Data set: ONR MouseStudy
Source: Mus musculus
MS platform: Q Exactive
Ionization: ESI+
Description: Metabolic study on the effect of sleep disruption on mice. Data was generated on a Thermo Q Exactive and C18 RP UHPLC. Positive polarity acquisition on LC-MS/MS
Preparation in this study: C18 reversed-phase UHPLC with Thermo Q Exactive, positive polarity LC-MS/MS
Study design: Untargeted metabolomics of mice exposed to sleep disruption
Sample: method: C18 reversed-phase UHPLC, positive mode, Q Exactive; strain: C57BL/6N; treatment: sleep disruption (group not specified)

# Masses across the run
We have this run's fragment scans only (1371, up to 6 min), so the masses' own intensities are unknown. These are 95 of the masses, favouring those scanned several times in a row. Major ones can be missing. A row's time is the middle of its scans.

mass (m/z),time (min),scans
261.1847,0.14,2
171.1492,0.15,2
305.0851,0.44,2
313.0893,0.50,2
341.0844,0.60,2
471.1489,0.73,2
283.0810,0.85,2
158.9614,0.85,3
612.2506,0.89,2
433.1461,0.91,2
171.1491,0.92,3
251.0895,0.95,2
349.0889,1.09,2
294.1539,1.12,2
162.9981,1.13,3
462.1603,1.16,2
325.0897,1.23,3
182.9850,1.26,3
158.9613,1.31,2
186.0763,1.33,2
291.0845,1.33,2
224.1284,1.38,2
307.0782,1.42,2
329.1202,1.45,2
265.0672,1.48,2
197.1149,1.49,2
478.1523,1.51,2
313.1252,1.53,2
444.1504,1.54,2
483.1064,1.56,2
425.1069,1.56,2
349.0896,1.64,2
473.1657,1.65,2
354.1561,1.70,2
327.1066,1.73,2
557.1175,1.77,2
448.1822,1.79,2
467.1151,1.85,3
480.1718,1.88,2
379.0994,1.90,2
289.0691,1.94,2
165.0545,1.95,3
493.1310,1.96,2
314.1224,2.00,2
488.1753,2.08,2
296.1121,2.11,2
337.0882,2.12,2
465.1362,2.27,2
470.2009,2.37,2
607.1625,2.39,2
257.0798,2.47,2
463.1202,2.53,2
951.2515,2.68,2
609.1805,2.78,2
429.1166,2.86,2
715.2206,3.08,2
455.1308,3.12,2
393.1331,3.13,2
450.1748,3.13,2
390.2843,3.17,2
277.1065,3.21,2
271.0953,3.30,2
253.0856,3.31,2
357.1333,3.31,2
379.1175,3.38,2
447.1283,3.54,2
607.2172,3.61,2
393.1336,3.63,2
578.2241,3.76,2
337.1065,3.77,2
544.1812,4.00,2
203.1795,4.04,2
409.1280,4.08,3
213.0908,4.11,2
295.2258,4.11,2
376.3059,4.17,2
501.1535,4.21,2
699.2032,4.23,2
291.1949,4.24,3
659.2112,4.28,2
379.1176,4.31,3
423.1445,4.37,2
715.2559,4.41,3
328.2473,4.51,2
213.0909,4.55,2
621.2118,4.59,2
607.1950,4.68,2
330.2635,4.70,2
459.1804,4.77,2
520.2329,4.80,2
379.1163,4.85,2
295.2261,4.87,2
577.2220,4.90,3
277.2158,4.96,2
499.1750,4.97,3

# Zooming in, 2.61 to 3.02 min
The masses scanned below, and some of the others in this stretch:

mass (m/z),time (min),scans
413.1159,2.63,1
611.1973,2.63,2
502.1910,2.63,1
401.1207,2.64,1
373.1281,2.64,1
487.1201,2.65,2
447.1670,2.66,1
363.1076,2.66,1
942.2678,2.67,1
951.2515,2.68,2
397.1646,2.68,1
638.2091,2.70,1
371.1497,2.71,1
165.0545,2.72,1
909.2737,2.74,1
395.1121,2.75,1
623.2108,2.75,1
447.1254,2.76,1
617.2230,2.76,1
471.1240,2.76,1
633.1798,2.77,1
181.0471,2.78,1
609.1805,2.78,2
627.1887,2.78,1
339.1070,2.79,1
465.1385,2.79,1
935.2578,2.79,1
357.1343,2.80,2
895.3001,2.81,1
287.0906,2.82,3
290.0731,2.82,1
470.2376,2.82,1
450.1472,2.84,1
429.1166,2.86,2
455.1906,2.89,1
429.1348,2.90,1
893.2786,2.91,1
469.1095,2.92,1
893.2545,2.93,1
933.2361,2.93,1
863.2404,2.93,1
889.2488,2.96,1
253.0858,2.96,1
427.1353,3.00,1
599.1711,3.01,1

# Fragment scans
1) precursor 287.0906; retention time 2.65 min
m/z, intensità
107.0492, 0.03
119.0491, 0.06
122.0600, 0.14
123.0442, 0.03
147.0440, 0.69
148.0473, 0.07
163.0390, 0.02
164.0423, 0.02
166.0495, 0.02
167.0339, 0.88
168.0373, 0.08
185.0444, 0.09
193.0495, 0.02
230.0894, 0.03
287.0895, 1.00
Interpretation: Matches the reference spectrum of Sakuranetin. Formula C16H14O5, ion [M+H]+, structure c1(O)ccc(C2CC(=O)c3c(O)cc(OC)cc3O2)cc1.
Peak assignments: 287.0895 C16H15O5+ precursor; 167.0339 C8H7O4+; 123.0442 C7H7O2+; 119.0491 C8H7O+; 107.0492 C7H7O+

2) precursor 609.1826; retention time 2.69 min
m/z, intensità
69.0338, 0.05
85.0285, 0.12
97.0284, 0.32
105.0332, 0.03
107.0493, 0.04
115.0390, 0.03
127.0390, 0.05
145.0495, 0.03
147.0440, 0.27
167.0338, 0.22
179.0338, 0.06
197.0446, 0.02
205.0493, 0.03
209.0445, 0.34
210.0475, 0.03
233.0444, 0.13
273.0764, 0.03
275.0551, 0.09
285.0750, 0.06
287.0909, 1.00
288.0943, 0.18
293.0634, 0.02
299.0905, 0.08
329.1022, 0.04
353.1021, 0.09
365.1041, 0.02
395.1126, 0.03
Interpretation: Ion C28H33O15+, likely [M+H]+ of C28H32O15; structure open. (p = 0.92). Likely class: Flavonoids.
Peak assignments: 353.1021 C20H17O6+; 299.0905 C17H15O5+; 287.0909 C16H15O5+; 285.0750 C16H13O5+; 275.0551 C14H11O6+; 233.0444 C12H9O5+; 209.0445 C10H9O5+; 179.0338 C9H7O4+; 167.0338 C8H7O4+; 127.0390 C6H7O3+; 97.0284 C5H5O2+; 85.0285 C4H5O2+; 69.0338 C4H5O+

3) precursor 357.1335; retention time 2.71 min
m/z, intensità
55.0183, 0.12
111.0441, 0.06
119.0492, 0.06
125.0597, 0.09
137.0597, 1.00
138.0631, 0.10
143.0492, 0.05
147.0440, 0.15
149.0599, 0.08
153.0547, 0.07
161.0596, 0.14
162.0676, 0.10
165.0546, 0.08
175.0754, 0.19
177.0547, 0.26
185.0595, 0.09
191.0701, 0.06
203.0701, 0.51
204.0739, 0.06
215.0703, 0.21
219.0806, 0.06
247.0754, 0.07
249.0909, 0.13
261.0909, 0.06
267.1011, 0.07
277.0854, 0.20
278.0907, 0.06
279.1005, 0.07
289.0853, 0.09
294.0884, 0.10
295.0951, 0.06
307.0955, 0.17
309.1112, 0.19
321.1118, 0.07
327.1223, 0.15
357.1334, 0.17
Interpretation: Composition C20H21O6+; not identified further. (p = 1.00).
Peak assignments: 357.1334 C20H21O6+ precursor; 327.1223 C19H19O5+; 321.1118 C20H17O4+; 309.1112 C19H17O4+; 307.0955 C19H15O4+; 295.0951 C18H15O4+; 289.0853 C19H13O3+; 279.1005 C18H15O3+; 277.0854 C18H13O3+; 267.1011 C17H15O3+; 261.0909 C18H13O2+; 249.0909 C17H13O2+; 247.0754 C17H11O2+; 219.0806 C16H11O+; 215.0703 C13H11O3+; 203.0701 C12H11O3+; 191.0701 C11H11O3+; 185.0595 C12H9O2+; 177.0547 C10H9O3+; 175.0754 C11H11O2+; 165.0546 C9H9O3+; 162.0676 C10H10O2+•; 161.0596 C10H9O2+; 153.0547 C8H9O3+; 149.0599 C9H9O2+; 143.0492 C10H7O+; 137.0597 C8H9O2+; 125.0597 C7H9O2+; 119.0492 C8H7O+; 111.0441 C6H7O2+; 55.0183 C3H3O+
Structure candidates, most likely first: Balanophonin, COc1cc(C2Oc3c(OC)cc(C=CC=O)cc3C2CO)ccc1O as [M+H]+ 0.17; Erythro-Guaiacylglycerol-beta-coniferyl aldehyde ether, COc1cc(C(O)C(CO)Oc2ccc(C=CC=O)cc2OC)ccc1O as [M+H-H2O]+ 0.04; Pluviatilol, COc1cc(C2OCC3C(c4ccc5c(c4)OCO5)OCC23)ccc1O as [M+H]+ 0.03; something else 0.76

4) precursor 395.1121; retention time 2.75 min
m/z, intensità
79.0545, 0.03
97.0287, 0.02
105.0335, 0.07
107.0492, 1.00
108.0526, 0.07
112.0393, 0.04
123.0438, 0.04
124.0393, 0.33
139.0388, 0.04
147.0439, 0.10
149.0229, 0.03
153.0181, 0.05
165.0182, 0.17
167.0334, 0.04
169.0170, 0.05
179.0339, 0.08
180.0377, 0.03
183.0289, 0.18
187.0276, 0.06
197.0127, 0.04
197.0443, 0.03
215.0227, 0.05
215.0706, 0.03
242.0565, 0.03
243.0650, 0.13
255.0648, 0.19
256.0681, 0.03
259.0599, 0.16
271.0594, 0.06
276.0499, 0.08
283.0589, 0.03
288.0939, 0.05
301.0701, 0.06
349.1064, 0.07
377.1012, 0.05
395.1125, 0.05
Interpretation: Ion C22H19O7+, likely [M+H]+ of C22H18O7; structure open. (p = 0.94). Likely class: Diarylheptanoids.
Peak assignments: 395.1125 C22H19O7+ precursor; 377.1012 C22H17O6+; 349.1064 C21H17O5+; 301.0701 C16H13O6+; 271.0594 C15H11O5+; 259.0599 C14H11O5+; 255.0648 C15H11O4+; 243.0650 C14H11O4+; 183.0289 C8H7O5+; 179.0339 C9H7O4+; 165.0182 C8H5O4+; 153.0181 C7H5O4+; 139.0388 C7H7O3+; 107.0492 C7H7O+; 105.0335 C7H5O+

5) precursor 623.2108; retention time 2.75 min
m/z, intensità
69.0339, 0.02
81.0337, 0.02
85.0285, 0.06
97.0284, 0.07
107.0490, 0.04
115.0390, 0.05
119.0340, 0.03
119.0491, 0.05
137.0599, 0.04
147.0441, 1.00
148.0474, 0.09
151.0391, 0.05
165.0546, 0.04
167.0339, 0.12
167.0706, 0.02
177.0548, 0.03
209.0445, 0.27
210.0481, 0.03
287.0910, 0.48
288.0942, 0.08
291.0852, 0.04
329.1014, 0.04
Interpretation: Tentative composition C33H35O12+. (p = 0.59).
Peak assignments: 329.1014 C18H17O6+; 291.0852 C15H15O6+; 287.0910 C16H15O5+; 209.0445 C10H9O5+; 167.0339 C8H7O4+; 165.0546 C9H9O3+; 151.0391 C8H7O3+; 119.0491 C8H7O+; 115.0390 C5H7O3+; 97.0284 C5H5O2+; 85.0285 C4H5O2+

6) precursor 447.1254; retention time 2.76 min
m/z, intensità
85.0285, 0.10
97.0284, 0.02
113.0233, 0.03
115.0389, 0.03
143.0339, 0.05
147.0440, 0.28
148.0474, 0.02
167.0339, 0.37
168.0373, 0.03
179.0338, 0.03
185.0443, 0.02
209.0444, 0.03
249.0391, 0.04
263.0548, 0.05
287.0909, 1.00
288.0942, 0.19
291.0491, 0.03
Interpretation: Ion C22H23O10+, likely [M+H]+ of C22H22O10; structure open. (p = 0.98). Likely class: Flavonoids.
Peak assignments: 287.0909 C16H15O5+; 263.0548 C13H11O6+; 249.0391 C12H9O6+; 167.0339 C8H7O4+; 143.0339 C6H7O4+; 85.0285 C4H5O2+

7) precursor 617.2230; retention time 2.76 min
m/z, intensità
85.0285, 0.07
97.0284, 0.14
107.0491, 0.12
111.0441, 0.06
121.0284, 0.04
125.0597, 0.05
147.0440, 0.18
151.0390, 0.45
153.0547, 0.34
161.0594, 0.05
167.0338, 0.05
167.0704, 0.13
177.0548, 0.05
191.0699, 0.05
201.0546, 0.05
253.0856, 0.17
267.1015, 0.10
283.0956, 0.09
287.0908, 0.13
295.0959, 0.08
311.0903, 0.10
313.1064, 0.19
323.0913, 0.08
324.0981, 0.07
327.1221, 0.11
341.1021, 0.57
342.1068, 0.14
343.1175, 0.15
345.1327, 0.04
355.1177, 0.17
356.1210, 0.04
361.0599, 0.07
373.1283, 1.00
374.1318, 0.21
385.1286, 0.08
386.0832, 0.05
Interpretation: Ion C31H37O13+, likely [M+H]+ of C31H36O13; structure open. (p = 0.85).
Peak assignments: 385.1286 C21H21O7+; 373.1283 C20H21O7+; 355.1177 C20H19O6+; 345.1327 C19H21O6+; 343.1175 C19H19O6+; 341.1021 C19H17O6+; 327.1221 C19H19O5+; 323.0913 C19H15O5+; 313.1064 C18H17O5+; 311.0903 C18H15O5+; 295.0959 C18H15O4+; 287.0908 C16H15O5+; 283.0956 C17H15O4+; 267.1015 C17H15O3+; 253.0856 C16H13O3+; 201.0546 C12H9O3+; 191.0699 C11H11O3+; 177.0548 C10H9O3+; 167.0704 C9H11O3+; 167.0338 C8H7O4+; 161.0594 C10H9O2+; 153.0547 C8H9O3+; 151.0390 C8H7O3+; 125.0597 C7H9O2+; 121.0284 C7H5O2+; 111.0441 C6H7O2+; 107.0491 C7H7O+; 97.0284 C5H5O2+; 85.0285 C4H5O2+

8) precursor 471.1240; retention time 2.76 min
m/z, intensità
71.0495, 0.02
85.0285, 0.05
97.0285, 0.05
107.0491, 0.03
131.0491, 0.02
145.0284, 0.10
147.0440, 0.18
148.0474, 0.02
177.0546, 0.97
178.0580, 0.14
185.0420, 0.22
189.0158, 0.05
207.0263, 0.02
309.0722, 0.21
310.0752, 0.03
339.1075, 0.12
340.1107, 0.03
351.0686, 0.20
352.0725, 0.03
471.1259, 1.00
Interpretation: Likely O=C(C=Cc1ccc(O)c(O)c1)OCc1ccccc1OC1OC(CO)C(O)C(O)C1O or a close isomer (C22H24O10, [M+Na]+). (p = 0.74).
Peak assignments: 471.1259 C22H24NaO10+ precursor; 351.0686 C14H16NaO9+; 309.0722 C16H14NaO5+; 189.0158 C8H6NaO4+; 185.0420 C6H10NaO5+; 177.0546 C10H9O3+; 145.0284 C9H5O2+; 97.0285 C5H5O2+; 85.0285 C4H5O2+
Structure candidates for C22H24O10 [M+Na]+, most likely first: O=C(C=Cc1ccc(O)c(O)c1)OCc1ccccc1OC1OC(CO)C(O)C(O)C1O 0.32; something else 0.68

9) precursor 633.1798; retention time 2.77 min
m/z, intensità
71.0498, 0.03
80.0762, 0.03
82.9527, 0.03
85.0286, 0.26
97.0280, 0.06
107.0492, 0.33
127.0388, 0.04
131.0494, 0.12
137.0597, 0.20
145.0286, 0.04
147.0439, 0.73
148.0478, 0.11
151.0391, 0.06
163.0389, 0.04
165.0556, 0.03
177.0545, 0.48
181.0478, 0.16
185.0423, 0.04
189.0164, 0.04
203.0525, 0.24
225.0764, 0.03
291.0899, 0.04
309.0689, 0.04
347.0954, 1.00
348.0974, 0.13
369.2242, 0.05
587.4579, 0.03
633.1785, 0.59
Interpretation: Tentative composition C28H34NaO15+. (p = 0.89).
Peak assignments: 633.1785 C28H34NaO15+ precursor; 203.0525 C6H12NaO6+; 185.0423 C6H10NaO5+; 181.0478 C7H10NaO4+; 177.0545 C10H9O3+; 163.0389 C9H7O3+; 151.0391 C8H7O3+; 137.0597 C8H9O2+; 131.0494 C9H7O+; 127.0388 C6H7O3+; 107.0492 C7H7O+; 97.0280 C5H5O2+; 85.0286 C4H5O2+

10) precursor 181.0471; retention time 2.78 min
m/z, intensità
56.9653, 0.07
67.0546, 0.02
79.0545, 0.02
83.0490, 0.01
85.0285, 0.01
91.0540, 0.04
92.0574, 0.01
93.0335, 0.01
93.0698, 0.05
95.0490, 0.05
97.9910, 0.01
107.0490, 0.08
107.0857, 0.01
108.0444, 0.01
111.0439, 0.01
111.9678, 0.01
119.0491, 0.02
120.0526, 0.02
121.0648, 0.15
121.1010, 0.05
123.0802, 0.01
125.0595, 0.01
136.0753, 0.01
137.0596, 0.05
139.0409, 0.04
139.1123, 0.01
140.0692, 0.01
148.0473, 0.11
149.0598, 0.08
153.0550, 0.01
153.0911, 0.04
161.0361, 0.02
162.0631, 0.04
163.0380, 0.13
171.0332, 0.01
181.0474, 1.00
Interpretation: Small ions: 85.0285 C4H5O2+, 79.0545 C6H7+, 67.0546 C5H7+.

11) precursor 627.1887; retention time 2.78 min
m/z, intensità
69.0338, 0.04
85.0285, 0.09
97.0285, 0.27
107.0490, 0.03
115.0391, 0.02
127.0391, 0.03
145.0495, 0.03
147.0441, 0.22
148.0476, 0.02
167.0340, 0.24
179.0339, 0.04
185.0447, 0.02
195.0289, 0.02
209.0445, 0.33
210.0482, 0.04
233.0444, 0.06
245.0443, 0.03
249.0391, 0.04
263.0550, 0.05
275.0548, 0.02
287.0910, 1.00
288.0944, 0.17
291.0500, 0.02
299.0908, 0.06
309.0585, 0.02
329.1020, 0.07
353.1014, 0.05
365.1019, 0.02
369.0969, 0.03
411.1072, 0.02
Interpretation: Small ions: 85.0285 C4H5O2+. Ranked ion formulas (unconfirmed): C28H35O16+ 0.33; C26H36NaO16+ 0.17; C23H35N2O18+ 0.12.

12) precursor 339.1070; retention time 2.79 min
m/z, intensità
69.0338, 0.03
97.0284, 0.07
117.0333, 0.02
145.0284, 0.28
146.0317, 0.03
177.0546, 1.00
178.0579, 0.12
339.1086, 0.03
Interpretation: Tentatively HY-N2723, COc1cc(C=CC(=O)OCC2OC(O)C(O)C(O)C2O)ccc1O or a related isomer (C16H20O9, [M+H-H2O]+). (p = 0.51). Likely class: Cinnamic acids and derivatives.
Peak assignments: 339.1086 C16H19O8+ precursor; 177.0546 C10H9O3+; 145.0284 C9H5O2+; 97.0284 C5H5O2+
Structure candidates for C16H20O9 [M+H-H2O]+, most likely first: HY-N2723, COc1cc(C=CC(=O)OCC2OC(O)C(O)C(O)C2O)ccc1O 0.19; Feruloyl Hexoside, COc1cc(C=CC(=O)OC2OC(CO)C(O)C(O)C2O)ccc1O 0.14; something else 0.67

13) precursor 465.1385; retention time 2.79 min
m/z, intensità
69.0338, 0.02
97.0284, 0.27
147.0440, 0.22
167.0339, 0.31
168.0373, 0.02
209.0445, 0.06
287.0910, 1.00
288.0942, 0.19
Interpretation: Tentative composition C22H25O11+. Another ion of the same compound would help confirm this. (p = 0.89).
Peak assignments: 287.0910 C16H15O5+; 209.0445 C10H9O5+; 167.0339 C8H7O4+; 97.0284 C5H5O2+

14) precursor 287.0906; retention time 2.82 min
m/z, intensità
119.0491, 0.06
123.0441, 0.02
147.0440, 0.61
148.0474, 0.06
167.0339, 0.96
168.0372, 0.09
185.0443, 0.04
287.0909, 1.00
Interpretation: Sakuranetin, C16H14O5, [M+H]+, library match (level 2). SMILES COc1cc(O)c2c(c1)OC(c1ccc(O)cc1)CC2=O. Class: Phenylpropanoids and polyketides / Flavonoids.
Peak assignments: 287.0909 C16H15O5+ precursor; 167.0339 C8H7O4+; 123.0441 C7H7O2+; 119.0491 C8H7O+

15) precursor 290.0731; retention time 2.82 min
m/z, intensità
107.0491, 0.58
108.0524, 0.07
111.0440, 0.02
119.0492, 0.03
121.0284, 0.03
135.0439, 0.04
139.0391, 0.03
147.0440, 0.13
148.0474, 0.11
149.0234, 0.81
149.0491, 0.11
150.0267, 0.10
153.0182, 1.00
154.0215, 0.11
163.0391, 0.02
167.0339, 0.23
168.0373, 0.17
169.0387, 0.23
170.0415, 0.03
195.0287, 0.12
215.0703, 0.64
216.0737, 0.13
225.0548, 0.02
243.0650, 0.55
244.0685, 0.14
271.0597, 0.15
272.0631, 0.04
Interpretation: Likely calcium adduct ion: CaC10H20NO4S+. (p = 0.51)

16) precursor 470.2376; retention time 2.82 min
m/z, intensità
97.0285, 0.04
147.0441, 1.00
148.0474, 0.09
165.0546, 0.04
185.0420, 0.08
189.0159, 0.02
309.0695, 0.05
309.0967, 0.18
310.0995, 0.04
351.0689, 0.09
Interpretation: Ion C23H36NO9+, likely [M+NH4]+ of C23H32O9; structure open. (p = 0.95). Likely class: Fatty Acyls.
Peak assignments: 309.0967 C15H17O7+

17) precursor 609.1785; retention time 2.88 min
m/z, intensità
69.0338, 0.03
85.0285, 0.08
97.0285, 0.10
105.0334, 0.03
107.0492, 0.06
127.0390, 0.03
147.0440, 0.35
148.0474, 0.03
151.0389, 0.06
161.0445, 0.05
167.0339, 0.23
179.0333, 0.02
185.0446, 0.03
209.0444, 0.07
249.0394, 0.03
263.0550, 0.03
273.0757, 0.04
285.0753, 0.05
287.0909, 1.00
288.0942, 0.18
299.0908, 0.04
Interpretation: Composition C28H33O15+; not identified further. (p = 0.99). Likely class: Flavonoids.
Peak assignments: 287.0909 C16H15O5+; 285.0753 C16H13O5+; 209.0444 C10H9O5+; 167.0339 C8H7O4+; 161.0445 C6H9O5+; 151.0389 C8H7O3+; 107.0492 C7H7O+; 97.0285 C5H5O2+; 85.0285 C4H5O2+

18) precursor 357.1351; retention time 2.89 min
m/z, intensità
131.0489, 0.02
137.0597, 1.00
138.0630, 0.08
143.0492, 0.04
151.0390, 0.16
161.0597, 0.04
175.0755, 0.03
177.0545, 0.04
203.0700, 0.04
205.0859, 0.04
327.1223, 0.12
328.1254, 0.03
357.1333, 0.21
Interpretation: Composition C20H21O6+; not identified further. (p = 1.00).
Peak assignments: 357.1333 C20H21O6+ precursor; 327.1223 C19H19O5+; 205.0859 C12H13O3+; 177.0545 C10H9O3+; 161.0597 C10H9O2+; 151.0390 C8H7O3+; 143.0492 C10H7O+; 137.0597 C8H9O2+

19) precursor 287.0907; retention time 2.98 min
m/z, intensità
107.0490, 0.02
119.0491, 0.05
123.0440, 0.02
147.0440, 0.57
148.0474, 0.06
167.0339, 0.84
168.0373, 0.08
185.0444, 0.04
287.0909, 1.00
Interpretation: Neutral formula C16H14O5 ([M+H]+); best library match Sakuranetin, SMILES COc1cc(O)c2c(c1)OC(c1ccc(O)cc1)CC2=O.
Peak assignments: 287.0909 C16H15O5+ precursor; 167.0339 C8H7O4+; 123.0440 C7H7O2+; 119.0491 C8H7O+; 107.0490 C7H7O+

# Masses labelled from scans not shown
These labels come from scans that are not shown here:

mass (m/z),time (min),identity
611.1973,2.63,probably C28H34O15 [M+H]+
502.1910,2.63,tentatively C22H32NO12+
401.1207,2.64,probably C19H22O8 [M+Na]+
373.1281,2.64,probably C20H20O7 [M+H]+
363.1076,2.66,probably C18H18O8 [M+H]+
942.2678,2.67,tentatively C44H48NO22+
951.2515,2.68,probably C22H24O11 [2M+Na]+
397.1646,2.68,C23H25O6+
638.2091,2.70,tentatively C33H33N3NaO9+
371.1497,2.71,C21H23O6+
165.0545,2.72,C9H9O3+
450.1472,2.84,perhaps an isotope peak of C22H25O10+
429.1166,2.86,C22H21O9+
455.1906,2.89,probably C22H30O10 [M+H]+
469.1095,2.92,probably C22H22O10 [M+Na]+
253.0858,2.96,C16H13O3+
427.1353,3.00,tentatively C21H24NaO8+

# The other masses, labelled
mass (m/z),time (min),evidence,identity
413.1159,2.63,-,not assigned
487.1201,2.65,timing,probably [M+Na]+ of the molecule that gives 951.2515 (C22H24O11)
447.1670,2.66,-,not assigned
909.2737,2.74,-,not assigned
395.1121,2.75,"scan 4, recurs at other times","probably C22H18O7 [M+H]+ (perhaps background, or a peak's tail)"
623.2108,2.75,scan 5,tentatively C33H35O12+
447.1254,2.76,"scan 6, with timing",probably [M+H-H2O]+ of the molecule that gives 951.2515 (C22H24O11)
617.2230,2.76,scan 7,probably C31H36O13 [M+H]+
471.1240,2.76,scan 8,"likely O=C(C=Cc1ccc(O)c(O)c1)OCc1ccccc1OC1OC(CO)C(O)C(O)C1O or an isomer, C22H24O10 [M+Na]+"
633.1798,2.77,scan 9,tentatively C28H34NaO15+
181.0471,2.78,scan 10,not assigned
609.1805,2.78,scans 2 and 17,probably C28H32O15 [M+H]+
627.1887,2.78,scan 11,not assigned
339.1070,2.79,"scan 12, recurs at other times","tentatively HY-N2723 or an isomer, C16H20O9 [M+H-H2O]+ (perhaps background, or a peak's tail)"
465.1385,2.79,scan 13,tentatively C22H25O11+
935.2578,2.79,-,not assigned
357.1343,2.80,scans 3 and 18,C20H21O6+
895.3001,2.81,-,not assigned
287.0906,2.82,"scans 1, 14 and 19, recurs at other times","putatively Sakuranetin, C16H14O5 [M+H]+ (perhaps background, or a peak's tail)"
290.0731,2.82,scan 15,probably a calcium adduct ion
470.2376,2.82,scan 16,probably C23H32O9 [M+NH4]+
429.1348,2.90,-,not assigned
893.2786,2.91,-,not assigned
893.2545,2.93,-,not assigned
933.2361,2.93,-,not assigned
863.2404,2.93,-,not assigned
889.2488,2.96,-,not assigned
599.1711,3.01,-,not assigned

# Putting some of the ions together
- At 2.68 min, 3 masses probably come from one molecule, C22H24O11: 951.2515 [2M+Na]+, 487.1201 [M+Na]+ and 447.1254 [M+H-H2O]+.